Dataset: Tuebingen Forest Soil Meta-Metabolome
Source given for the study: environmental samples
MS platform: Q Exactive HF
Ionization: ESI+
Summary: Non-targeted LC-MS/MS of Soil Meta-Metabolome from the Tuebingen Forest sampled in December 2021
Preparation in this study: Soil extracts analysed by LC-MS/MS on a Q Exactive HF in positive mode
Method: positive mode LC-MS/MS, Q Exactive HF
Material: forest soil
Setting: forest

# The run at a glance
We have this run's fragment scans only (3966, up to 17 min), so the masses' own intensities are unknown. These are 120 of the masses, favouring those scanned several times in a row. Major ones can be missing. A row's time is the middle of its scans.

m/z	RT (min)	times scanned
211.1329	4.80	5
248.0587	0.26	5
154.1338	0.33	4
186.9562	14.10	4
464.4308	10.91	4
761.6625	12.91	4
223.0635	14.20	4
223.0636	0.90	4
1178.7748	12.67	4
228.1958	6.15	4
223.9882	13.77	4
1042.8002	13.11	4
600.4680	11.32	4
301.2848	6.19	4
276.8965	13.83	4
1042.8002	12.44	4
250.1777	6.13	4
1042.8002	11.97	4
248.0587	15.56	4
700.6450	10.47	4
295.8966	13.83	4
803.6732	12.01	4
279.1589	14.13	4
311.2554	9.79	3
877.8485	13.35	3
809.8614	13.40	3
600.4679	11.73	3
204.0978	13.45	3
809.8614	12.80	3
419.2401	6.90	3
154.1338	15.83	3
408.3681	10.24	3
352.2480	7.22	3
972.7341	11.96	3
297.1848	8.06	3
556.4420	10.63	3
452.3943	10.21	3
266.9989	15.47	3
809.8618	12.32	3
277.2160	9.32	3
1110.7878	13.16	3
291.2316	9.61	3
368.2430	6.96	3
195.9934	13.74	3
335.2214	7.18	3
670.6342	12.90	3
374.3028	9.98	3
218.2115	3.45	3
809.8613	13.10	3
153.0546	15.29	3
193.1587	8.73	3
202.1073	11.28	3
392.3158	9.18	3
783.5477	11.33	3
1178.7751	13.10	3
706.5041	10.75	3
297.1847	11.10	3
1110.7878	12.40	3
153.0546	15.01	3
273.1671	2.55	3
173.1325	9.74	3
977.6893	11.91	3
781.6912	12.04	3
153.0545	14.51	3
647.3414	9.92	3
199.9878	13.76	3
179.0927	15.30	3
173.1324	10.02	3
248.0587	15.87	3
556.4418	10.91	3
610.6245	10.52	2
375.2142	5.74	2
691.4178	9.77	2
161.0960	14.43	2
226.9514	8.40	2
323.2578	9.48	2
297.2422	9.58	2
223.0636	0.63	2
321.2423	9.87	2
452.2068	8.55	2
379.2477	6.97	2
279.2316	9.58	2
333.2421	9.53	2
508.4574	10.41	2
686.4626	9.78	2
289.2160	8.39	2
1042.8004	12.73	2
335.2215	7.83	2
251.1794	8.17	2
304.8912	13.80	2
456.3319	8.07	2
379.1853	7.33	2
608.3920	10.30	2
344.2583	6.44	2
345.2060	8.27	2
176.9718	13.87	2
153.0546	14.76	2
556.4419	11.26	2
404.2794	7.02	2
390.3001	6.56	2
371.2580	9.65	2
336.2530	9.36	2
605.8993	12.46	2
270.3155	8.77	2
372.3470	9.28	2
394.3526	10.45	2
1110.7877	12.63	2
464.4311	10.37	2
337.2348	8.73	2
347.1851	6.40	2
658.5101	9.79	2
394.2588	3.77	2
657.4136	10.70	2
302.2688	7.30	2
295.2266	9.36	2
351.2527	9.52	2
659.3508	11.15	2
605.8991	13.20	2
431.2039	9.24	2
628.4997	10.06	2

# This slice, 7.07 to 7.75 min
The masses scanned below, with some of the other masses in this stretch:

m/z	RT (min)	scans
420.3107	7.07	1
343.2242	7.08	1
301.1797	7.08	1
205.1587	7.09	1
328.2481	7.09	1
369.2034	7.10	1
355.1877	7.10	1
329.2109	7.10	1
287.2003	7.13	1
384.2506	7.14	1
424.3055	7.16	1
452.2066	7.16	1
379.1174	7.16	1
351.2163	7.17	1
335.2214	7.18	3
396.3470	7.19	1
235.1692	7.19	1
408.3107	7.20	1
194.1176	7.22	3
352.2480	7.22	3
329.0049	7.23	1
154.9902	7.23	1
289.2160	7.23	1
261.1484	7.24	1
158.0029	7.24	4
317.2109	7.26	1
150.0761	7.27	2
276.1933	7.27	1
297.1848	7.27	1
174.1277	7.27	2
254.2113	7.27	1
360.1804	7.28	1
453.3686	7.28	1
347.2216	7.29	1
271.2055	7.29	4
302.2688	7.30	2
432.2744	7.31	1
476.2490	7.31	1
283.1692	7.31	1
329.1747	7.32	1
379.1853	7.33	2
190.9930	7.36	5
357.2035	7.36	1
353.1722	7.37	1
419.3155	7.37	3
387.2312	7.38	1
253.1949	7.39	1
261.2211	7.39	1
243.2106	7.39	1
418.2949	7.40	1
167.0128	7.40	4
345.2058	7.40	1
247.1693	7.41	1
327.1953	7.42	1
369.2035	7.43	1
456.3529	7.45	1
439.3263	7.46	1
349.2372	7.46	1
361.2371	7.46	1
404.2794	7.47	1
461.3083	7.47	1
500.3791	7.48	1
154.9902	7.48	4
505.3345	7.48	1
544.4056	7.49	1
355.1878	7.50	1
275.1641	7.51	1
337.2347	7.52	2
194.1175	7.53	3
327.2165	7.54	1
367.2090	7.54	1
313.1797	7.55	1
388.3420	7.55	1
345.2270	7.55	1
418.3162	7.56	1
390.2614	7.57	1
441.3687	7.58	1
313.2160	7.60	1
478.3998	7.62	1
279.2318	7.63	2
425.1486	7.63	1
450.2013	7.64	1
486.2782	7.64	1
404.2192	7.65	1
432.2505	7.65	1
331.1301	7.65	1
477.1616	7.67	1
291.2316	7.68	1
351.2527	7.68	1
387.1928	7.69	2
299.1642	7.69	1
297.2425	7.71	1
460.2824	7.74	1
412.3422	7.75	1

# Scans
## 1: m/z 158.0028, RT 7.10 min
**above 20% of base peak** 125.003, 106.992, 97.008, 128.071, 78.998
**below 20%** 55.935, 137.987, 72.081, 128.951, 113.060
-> Formula: undetermined. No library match.

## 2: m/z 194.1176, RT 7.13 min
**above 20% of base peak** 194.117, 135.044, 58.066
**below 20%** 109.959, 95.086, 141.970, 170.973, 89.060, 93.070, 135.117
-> C11H16NO2+; most likely C11H15NO2 as [M+H]+. No structure assigned.
Assigned peaks:
  58.066 C3H8N+
  93.070 C7H9+
  95.086 C7H11+ (C4H5NO2 lost)
  135.044 C8H7O2+ (C3H9N lost)
  135.117 C10H15+ (CHNO2 lost)
  194.117 precursor

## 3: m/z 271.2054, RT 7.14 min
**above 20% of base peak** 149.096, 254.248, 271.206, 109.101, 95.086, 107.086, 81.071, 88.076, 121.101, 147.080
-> Ion formula probably C19H27O+.
Assigned peaks:
  81.071 C6H9+
  95.086 C7H11+
  107.086 C8H11+
  109.101 C8H13+
  121.101 C9H13+
  147.080 C10H11O+
  149.096 C10H13O+
  271.206 precursor

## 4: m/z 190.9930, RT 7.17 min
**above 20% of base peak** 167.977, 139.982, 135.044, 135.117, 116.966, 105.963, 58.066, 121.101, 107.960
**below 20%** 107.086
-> Reads as inorganic or metal-containing ion.

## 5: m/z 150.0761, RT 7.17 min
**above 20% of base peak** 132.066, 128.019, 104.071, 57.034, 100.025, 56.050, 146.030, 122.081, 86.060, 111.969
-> C5H12NO4+; most likely C5H11NO4 as [M+H]+. No structure assigned. Some main peaks are unassigned, so the spectrum may be mixed.

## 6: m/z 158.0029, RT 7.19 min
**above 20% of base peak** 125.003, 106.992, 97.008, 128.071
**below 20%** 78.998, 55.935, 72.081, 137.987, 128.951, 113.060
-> Formula: undetermined. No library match.

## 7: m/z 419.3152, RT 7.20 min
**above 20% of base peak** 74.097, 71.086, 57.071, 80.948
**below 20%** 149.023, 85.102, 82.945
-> Ion formula probably C26H43O4+. The call may need more than this one scan. Some main peaks are unassigned, so the spectrum may be mixed.

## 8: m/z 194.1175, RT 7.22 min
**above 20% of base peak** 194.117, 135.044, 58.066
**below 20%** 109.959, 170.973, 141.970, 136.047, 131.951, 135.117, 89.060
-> C11H16NO2+; most likely C11H15NO2 as [M+H]+. No structure assigned.
Assigned peaks:
  58.066 C3H8N+
  135.044 C8H7O2+ (C3H9N lost)
  135.117 C10H15+ (CHNO2 lost)
  194.117 precursor

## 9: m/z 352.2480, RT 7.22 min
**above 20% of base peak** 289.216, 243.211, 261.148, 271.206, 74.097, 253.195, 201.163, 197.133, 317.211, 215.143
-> Composition C20H34NO4+; not identified further.
Assigned peaks:
  201.163 C15H21+
  243.211 C18H27+
  253.195 C19H25+
  271.206 C19H27O+
  289.216 C19H29O2+ (CH5NO2 lost)
  317.211 C20H29O3+ (H2O + NH3 lost)

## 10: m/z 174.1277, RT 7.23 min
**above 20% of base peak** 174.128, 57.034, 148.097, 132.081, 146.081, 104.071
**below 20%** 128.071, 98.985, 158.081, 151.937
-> Ion formula probably C12H16N+. Some main peaks are unassigned, so the spectrum may be mixed.

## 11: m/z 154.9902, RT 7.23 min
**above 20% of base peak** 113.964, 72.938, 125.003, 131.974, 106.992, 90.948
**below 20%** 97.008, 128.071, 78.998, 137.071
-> Likely iron adduct ion: FeC4H7N2O+.

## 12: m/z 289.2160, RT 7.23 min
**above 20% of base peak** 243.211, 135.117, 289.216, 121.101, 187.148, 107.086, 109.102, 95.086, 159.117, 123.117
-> Composition C19H29O2+; not identified further.
Assigned peaks:
  95.086 C7H11+
  107.086 C8H11+
  109.102 C8H13+
  121.101 C9H13+
  123.117 C9H15+
  135.117 C10H15+
  159.117 C12H15+
  187.148 C14H19+
  243.211 C18H27+ (CH2O2 lost)
  289.216 precursor

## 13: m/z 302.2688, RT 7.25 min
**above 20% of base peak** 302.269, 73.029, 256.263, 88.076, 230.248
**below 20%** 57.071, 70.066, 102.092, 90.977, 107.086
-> Composition C17H36NO3+; not identified further.
Assigned peaks:
  57.071 C4H9+
  70.066 C4H8N+
  73.029 C3H5O2+
  88.076 C4H10NO+
  102.092 C5H12NO+
  107.086 C8H11+
  230.248 C14H32NO+ (C3H4O2 lost)
  256.263 C16H34NO+ (CH2O2 lost)
  302.269 precursor

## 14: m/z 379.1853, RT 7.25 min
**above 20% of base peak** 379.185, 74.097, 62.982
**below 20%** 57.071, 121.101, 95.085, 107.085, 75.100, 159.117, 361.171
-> Fragments with one fitting formula: 121.101 C9H13+, 107.085 C8H11+, 95.085 C7H11+, 74.097 C4H12N+. Formula: undetermined. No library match.

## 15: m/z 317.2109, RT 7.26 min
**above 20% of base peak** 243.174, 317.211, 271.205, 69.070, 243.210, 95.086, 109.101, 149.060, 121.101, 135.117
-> Composition C20H29O3+; not identified further.
Assigned peaks:
  69.070 C5H9+
  95.086 C7H11+
  109.101 C8H13+
  121.101 C9H13+
  135.117 C10H15+
  149.060 C9H9O2+
  271.205 C19H27O+ (CH2O2 lost)
  317.211 precursor

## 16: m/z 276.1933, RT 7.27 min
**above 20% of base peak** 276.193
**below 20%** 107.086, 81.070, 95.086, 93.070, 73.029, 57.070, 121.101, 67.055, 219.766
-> Composition C15H27NNaO2+; not identified further. This ion alone may not settle the call.
Assigned peaks:
  57.070 C4H9+
  67.055 C5H7+
  73.029 C3H5O2+
  81.070 C6H9+
  93.070 C7H9+
  95.086 C7H11+
  107.086 C8H11+
  121.101 C9H13+
  276.193 precursor

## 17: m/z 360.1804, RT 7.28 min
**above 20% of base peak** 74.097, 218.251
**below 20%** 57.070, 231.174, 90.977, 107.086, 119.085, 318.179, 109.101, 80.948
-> Ion formula probably C20H26NO5+.
Structure candidates for C20H25NO5 [M+H]+, most likely first:
  CCN(CC)Cc1c(O)ccc(C(=O)COc2cccc(OC)c2)c1O (34%)
  something else (66%)
Assigned peaks:
  57.070 C4H9+
  74.097 C4H12N+
  107.086 C8H11+
  109.101 C8H13+
  119.085 C9H11+
  231.174 C16H23O+

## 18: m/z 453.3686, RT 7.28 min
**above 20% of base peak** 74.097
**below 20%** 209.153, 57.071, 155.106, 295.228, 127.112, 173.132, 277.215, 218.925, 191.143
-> Ion formula probably C26H49N2O4+. This ion alone may not settle the call.
Assigned peaks:
  57.071 C4H9+
  74.097 C4H12N+
  127.112 C8H15O+
  155.106 C9H15O2+
  173.132 C13H17+
  191.143 C13H19O+
  209.153 C13H21O2+
  295.228 C18H31O3+

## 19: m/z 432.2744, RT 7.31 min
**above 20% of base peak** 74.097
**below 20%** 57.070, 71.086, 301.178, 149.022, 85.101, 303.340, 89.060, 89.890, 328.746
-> Ion formula probably C25H38NO5+. This ion alone may not settle the call.
Assigned peaks:
  57.070 C4H9+
  71.086 C5H11+
  85.101 C6H13+

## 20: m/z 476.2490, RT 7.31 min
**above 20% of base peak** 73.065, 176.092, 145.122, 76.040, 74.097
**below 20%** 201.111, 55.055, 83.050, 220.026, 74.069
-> Ion formula probably C22H38NO10+.
Assigned peaks:
  55.055 C4H7+
  73.065 C4H9O+
  74.097 C4H12N+
  76.040 C2H6NO2+
  83.050 C5H7O+
  145.122 C8H17O2+
  176.092 C7H14NO4+

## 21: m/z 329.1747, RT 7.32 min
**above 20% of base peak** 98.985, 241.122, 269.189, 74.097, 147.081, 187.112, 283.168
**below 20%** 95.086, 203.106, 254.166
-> Composition C20H25O4+; not identified further.
Assigned peaks:
  95.086 C7H11+
  147.081 C10H11O+
  187.112 C13H15O+
  203.106 C13H15O2+
  241.122 C16H17O2+ (C4H8O2 lost)
  254.166 C18H22O+•

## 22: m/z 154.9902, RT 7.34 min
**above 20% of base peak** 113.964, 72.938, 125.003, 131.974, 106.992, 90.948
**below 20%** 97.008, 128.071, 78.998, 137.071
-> Likely iron adduct ion: FeC4H7N2O+.

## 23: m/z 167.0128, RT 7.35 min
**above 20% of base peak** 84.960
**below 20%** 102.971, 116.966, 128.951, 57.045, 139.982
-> Reads as inorganic or metal-containing ion.

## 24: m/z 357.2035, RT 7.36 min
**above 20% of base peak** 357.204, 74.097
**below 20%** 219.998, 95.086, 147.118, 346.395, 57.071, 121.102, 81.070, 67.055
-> Ion formula probably C20H30NaO4+. A better scan would help confirm this.

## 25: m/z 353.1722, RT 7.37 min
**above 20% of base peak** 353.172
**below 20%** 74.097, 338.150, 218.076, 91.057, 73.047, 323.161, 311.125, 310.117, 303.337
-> Losses from the precursor: C3H6 to 311.125. Fragments with one fitting formula: 74.097 C4H12N+. Formula: undetermined. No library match.

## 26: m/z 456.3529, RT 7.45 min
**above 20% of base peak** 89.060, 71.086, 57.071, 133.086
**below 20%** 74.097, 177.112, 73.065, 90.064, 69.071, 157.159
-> C22H50NO8+; most likely C22H46O8 as [M+NH4]+. No structure assigned.
Structure candidates for C22H46O8 [M+NH4]+, most likely first:
  CCCCCCCCOCCOCCOCCOCCOCCOCCOCCO (47%)
  CCCCC(CC)COCCOCCOCCOCCOCCOCCOCCO (9%)
  something else (44%)
Assigned peaks:
  57.071 C4H9+
  69.071 C5H9+
  71.086 C5H11+
  73.065 C4H9O+
  89.060 C4H9O2+
  133.086 C6H13O3+
  157.159 C10H21O+
  177.112 C8H17O4+

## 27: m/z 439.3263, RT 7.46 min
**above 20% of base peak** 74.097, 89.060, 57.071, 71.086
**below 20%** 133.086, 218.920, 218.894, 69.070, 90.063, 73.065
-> Appears at about the same time as scan 26, and the two masses fit one molecule, C22H46O8, as [M+NH4]+ there and [M+H]+ here. That would make the ion C22H47O8+.
Structure candidates for C22H46O8 [M+H]+, most likely first:
  CCCCCCCCOCCOCCOCCOCCOCCOCCOCCO (44%)
  something else (56%)
Assigned peaks:
  57.071 C4H9+
  69.070 C5H9+
  71.086 C5H11+
  73.065 C4H9O+
  89.060 C4H9O2+
  133.086 C6H13O3+

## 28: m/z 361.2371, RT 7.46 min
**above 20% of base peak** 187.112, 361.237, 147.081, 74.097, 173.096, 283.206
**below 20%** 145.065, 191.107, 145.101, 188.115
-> C22H33O4+; most likely C22H32O4 as [M+H]+. No structure assigned.
Assigned peaks:
  145.065 C10H9O+
  145.101 C11H13+
  147.081 C10H11O+
  173.096 C12H13O+
  187.112 C13H15O+
  191.107 C12H15O2+
  283.206 C20H27O+ (C2H6O3 lost)
  361.237 precursor

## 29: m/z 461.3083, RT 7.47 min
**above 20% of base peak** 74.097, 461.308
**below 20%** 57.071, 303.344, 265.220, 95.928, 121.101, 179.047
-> Appears at about the same time as scan 26, and the two masses fit one molecule, C22H46O8, as [M+NH4]+ there and [M+Na]+ here. So this ion is probably C22H46NaO8+.

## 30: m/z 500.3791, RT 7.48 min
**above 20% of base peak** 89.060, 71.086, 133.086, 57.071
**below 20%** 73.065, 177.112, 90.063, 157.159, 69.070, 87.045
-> Tentatively CCCCCCCCOCCOCCOCCOCCOCCOCCOCCOCCO (C24H50O9, [M+NH4]+).
Structure candidates for C24H50O9 [M+NH4]+, most likely first:
  CCCCCCCCOCCOCCOCCOCCOCCOCCOCCOCCO (65%)
  something else (35%)
Assigned peaks:
  57.071 C4H9+
  69.070 C5H9+
  71.086 C5H11+
  73.065 C4H9O+
  87.045 C4H7O2+
  89.060 C4H9O2+
  133.086 C6H13O3+
  157.159 C10H21O+
  177.112 C8H17O4+

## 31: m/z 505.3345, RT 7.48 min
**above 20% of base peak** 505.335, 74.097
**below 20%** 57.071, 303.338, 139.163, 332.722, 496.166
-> Elutes with scan 30, and the two masses fit one molecule, C24H50O9, as [M+NH4]+ there and [M+Na]+ here. From this scan alone: Ion formula probably C30H47O6+. What was isolated is the M+2 isotope of that ion.

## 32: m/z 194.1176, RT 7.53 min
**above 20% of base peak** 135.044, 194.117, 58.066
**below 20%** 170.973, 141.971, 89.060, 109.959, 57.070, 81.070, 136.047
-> Composition C11H16NO2+; not identified further.
Assigned peaks:
  57.070 C4H9+
  58.066 C3H8N+
  81.070 C6H9+
  135.044 C8H7O2+ (C3H9N lost)
  194.117 precursor

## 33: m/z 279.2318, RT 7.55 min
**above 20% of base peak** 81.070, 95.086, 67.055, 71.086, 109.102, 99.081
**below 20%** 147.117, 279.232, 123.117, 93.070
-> Composition C18H31O2+; not identified further. Likely class: Fatty Acyls.
Assigned peaks:
  67.055 C5H7+
  71.086 C5H11+
  81.070 C6H9+
  93.070 C7H9+
  95.086 C7H11+
  99.081 C6H11O+
  109.102 C8H13+
  123.117 C9H15+
  147.117 C11H15+
  279.232 precursor

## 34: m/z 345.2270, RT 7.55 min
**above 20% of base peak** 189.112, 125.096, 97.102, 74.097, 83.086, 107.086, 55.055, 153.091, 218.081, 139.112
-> C18H33O6+; most likely C18H32O6 as [M+H]+. No structure assigned.
Structure candidates for C18H32O6 [M+H]+, most likely first:
  O=C(O)CCCCCCCCOC(=O)CCCCCCCC(=O)O (in silico) (10%)
  CCCCCCC(CC(=O)O)OC(=O)CCCCCCCC(=O)O (in silico) (3%)
  something else (87%)
Assigned peaks:
  55.055 C4H7+
  83.086 C6H11+
  97.102 C7H13+
  107.086 C8H11+
  125.096 C8H13O+
  139.112 C9H15O+
  153.091 C9H13O2+
  189.112 C9H17O4+

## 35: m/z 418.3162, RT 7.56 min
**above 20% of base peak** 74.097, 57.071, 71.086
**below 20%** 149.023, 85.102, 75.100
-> Composition C22H44NO6+; not identified further.
Assigned peaks:
  57.071 C4H9+
  71.086 C5H11+
  74.097 C4H12N+
  85.102 C6H13+
  149.023 C8H5O3+

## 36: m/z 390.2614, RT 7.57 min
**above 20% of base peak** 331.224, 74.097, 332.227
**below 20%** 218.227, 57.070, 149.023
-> Composition C21H37NNaO4+; not identified further. This ion alone may not settle the call.
Assigned peaks:
  57.070 C4H9+
  74.097 C4H12N+
  149.023 C8H5O3+
  331.224 C19H32NaO3+ (C2H5NO lost)

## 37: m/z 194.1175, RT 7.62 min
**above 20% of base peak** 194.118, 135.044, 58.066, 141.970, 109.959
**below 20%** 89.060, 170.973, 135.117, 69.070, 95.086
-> Composition C11H16NO2+; not identified further.
Assigned peaks:
  58.066 C3H8N+
  69.070 C5H9+
  95.086 C7H11+ (C4H5NO2 lost)
  135.044 C8H7O2+ (C3H9N lost)
  135.117 C10H15+ (CHNO2 lost)
  194.118 precursor

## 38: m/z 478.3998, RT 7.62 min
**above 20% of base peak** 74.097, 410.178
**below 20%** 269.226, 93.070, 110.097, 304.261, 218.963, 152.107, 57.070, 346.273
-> Fragments with one fitting formula: 152.107 C9H14NO+, 110.097 C7H12N+, 93.070 C7H9+, 74.097 C4H12N+, 57.070 C4H9+. Formula: undetermined. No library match.

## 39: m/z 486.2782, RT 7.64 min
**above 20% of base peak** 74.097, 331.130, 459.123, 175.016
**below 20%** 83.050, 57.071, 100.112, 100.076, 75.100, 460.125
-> Fragments with one fitting formula: 100.112 C6H14N+, 100.076 C5H10NO+, 83.050 C5H7O+, 74.097 C4H12N+. Formula: undetermined. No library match.

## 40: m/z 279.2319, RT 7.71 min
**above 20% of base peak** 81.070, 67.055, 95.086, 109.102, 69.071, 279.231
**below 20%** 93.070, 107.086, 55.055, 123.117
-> Composition C18H31O2+; not identified further.
Assigned peaks:
  55.055 C4H7+
  67.055 C5H7+
  69.071 C5H9+
  81.070 C6H9+
  93.070 C7H9+
  95.086 C7H11+
  107.086 C8H11+
  109.102 C8H13+
  123.117 C9H15+
  279.231 precursor

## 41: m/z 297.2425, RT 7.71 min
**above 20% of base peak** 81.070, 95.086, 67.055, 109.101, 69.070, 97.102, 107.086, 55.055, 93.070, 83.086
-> A weak lead: FA 18:1;O2, C18H34O4, [M+H-H2O]+.
Assigned peaks:
  55.055 C4H7+
  67.055 C5H7+
  69.070 C5H9+
  81.070 C6H9+
  83.086 C6H11+
  93.070 C7H9+
  95.086 C7H11+
  97.102 C7H13+
  107.086 C8H11+
  109.101 C8H13+

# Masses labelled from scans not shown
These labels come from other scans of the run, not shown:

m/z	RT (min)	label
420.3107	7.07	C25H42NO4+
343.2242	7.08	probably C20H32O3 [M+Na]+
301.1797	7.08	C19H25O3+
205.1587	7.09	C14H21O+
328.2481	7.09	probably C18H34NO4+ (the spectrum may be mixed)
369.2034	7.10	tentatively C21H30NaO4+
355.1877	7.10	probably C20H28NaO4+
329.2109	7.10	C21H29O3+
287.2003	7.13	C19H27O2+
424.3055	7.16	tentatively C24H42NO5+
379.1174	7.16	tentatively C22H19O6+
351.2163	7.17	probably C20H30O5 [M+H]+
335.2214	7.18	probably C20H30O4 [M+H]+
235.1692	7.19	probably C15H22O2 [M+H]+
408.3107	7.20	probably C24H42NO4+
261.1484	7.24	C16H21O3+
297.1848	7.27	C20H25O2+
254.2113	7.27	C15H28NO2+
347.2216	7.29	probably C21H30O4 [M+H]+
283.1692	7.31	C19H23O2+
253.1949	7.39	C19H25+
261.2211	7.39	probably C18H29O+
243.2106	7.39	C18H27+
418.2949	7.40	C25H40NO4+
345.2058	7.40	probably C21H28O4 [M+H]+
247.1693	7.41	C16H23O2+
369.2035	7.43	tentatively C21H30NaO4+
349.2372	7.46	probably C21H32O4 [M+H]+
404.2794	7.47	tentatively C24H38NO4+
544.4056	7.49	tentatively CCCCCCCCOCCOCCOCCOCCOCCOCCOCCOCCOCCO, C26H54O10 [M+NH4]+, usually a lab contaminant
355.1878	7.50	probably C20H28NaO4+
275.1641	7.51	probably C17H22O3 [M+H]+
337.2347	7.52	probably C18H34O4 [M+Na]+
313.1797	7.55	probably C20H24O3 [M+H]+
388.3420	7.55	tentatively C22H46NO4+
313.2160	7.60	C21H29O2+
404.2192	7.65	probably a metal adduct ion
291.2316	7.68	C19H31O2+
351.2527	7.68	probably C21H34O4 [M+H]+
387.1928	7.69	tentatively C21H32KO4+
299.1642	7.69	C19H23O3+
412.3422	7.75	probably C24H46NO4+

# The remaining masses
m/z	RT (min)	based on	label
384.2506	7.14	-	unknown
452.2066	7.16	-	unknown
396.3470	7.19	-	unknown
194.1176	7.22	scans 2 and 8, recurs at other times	probably C11H15NO2 [M+H]+ (perhaps background, or a peak's tail)
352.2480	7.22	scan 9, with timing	probably [M+NH4]+ of the molecule that gives 335.2214 (C20H30O4)
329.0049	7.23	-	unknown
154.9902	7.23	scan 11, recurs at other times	probably an iron adduct ion (perhaps background, or a peak's tail)
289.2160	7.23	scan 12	C19H29O2+
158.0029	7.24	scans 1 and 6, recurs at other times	unknown (perhaps background, or a peak's tail)
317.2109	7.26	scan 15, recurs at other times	C20H29O3+ (perhaps background, or a peak's tail)
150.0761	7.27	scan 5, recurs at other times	probably C5H11NO4 [M+H]+ (the spectrum may be mixed) (perhaps background, or a peak's tail)
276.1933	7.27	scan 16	probably C15H27NNaO2+
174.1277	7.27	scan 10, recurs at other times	tentatively C12H16N+ (the spectrum may be mixed) (perhaps background, or a peak's tail)
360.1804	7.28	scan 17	tentatively C20H26NO5+
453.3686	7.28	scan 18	tentatively C26H49N2O4+
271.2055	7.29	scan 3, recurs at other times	tentatively C19H27O+ (perhaps background, or a peak's tail)
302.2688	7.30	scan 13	C17H36NO3+
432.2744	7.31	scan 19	tentatively C25H38NO5+
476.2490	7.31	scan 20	tentatively C22H38NO10+
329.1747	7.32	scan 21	C20H25O4+
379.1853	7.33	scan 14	unknown
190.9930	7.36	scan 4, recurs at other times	probably an inorganic or metal-containing ion (perhaps background, or a peak's tail)
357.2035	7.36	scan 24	tentatively C20H30NaO4+
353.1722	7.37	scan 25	unknown
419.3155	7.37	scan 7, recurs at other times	tentatively C26H43O4+ (the spectrum may be mixed) (perhaps background, or a peak's tail)
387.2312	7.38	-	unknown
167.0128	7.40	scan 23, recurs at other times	probably an inorganic or metal-containing ion (perhaps background, or a peak's tail)
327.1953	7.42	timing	probably [M+H-H2O]+ of the molecule that gives 345.2058 (C21H28O4)
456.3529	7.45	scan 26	probably C22H46O8 [M+NH4]+
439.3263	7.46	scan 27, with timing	probably [M+H]+ of the molecule that gives 456.3529 (C22H46O8)
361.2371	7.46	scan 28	probably C22H32O4 [M+H]+
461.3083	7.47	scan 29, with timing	probably [M+Na]+ of the molecule that gives 456.3529 (C22H46O8)
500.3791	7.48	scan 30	tentatively CCCCCCCCOCCOCCOCCOCCOCCOCCOCCOCCO, C24H50O9 [M+NH4]+, usually a lab contaminant
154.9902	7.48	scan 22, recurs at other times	probably an iron adduct ion (perhaps background, or a peak's tail)
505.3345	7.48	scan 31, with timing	probably [M+Na]+ of the molecule that gives 500.3791 (tentatively CCCCCCCCOCCOCCOCCOCCOCCOCCOCCOCCO), usually a lab contaminant
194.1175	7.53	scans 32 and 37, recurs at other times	C11H16NO2+ (perhaps background, or a peak's tail)
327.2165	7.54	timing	probably [M+H-H2O]+ of the molecule that gives 345.2270 (C18H32O6)
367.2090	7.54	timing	probably [M+Na]+ of the molecule that gives 345.2270 (C18H32O6)
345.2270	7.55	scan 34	probably C18H32O6 [M+H]+
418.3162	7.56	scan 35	C22H44NO6+
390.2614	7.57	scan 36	probably C21H37NNaO4+
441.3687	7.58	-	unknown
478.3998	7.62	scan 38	unknown
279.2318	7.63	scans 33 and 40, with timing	probably [M+H-2H2O]+ of the molecule that gives 297.2425 (tentatively FA 18:1;O2)
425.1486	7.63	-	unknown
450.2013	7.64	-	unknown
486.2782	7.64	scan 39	unknown
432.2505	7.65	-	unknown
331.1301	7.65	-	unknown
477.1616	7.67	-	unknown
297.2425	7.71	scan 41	tentatively FA 18:1;O2, C18H34O4 [M+H-H2O]+
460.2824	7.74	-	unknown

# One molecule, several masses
- At 7.18 min, 2 masses probably come from one molecule, C20H30O4: 335.2214 [M+H]+ and 352.2480 [M+NH4]+.
- At 7.40 min, 2 masses probably come from one molecule, C21H28O4: 345.2058 [M+H]+ and 327.1953 [M+H-H2O]+.
- At 7.45 min, 3 masses probably come from one molecule, C22H46O8: 456.3529 [M+NH4]+, 439.3263 [M+H]+ and 461.3083 [M+Na]+.
- At 7.48 min, 2 masses probably come from one molecule, tentatively CCCCCCCCOCCOCCOCCOCCOCCOCCOCCOCCO (C24H50O9), usually a lab contaminant: 500.3791 [M+NH4]+ and 505.3345 [M+Na]+.
- At 7.55 min, 3 masses probably come from one molecule, C18H32O6: 345.2270 [M+H]+, 367.2090 [M+Na]+ and 327.2165 [M+H-H2O]+.
- At 7.71 min, 2 masses probably come from one molecule, tentatively FA 18:1;O2 (C18H34O4): 297.2425 [M+H-H2O]+ and 279.2318 [M+H-2H2O]+.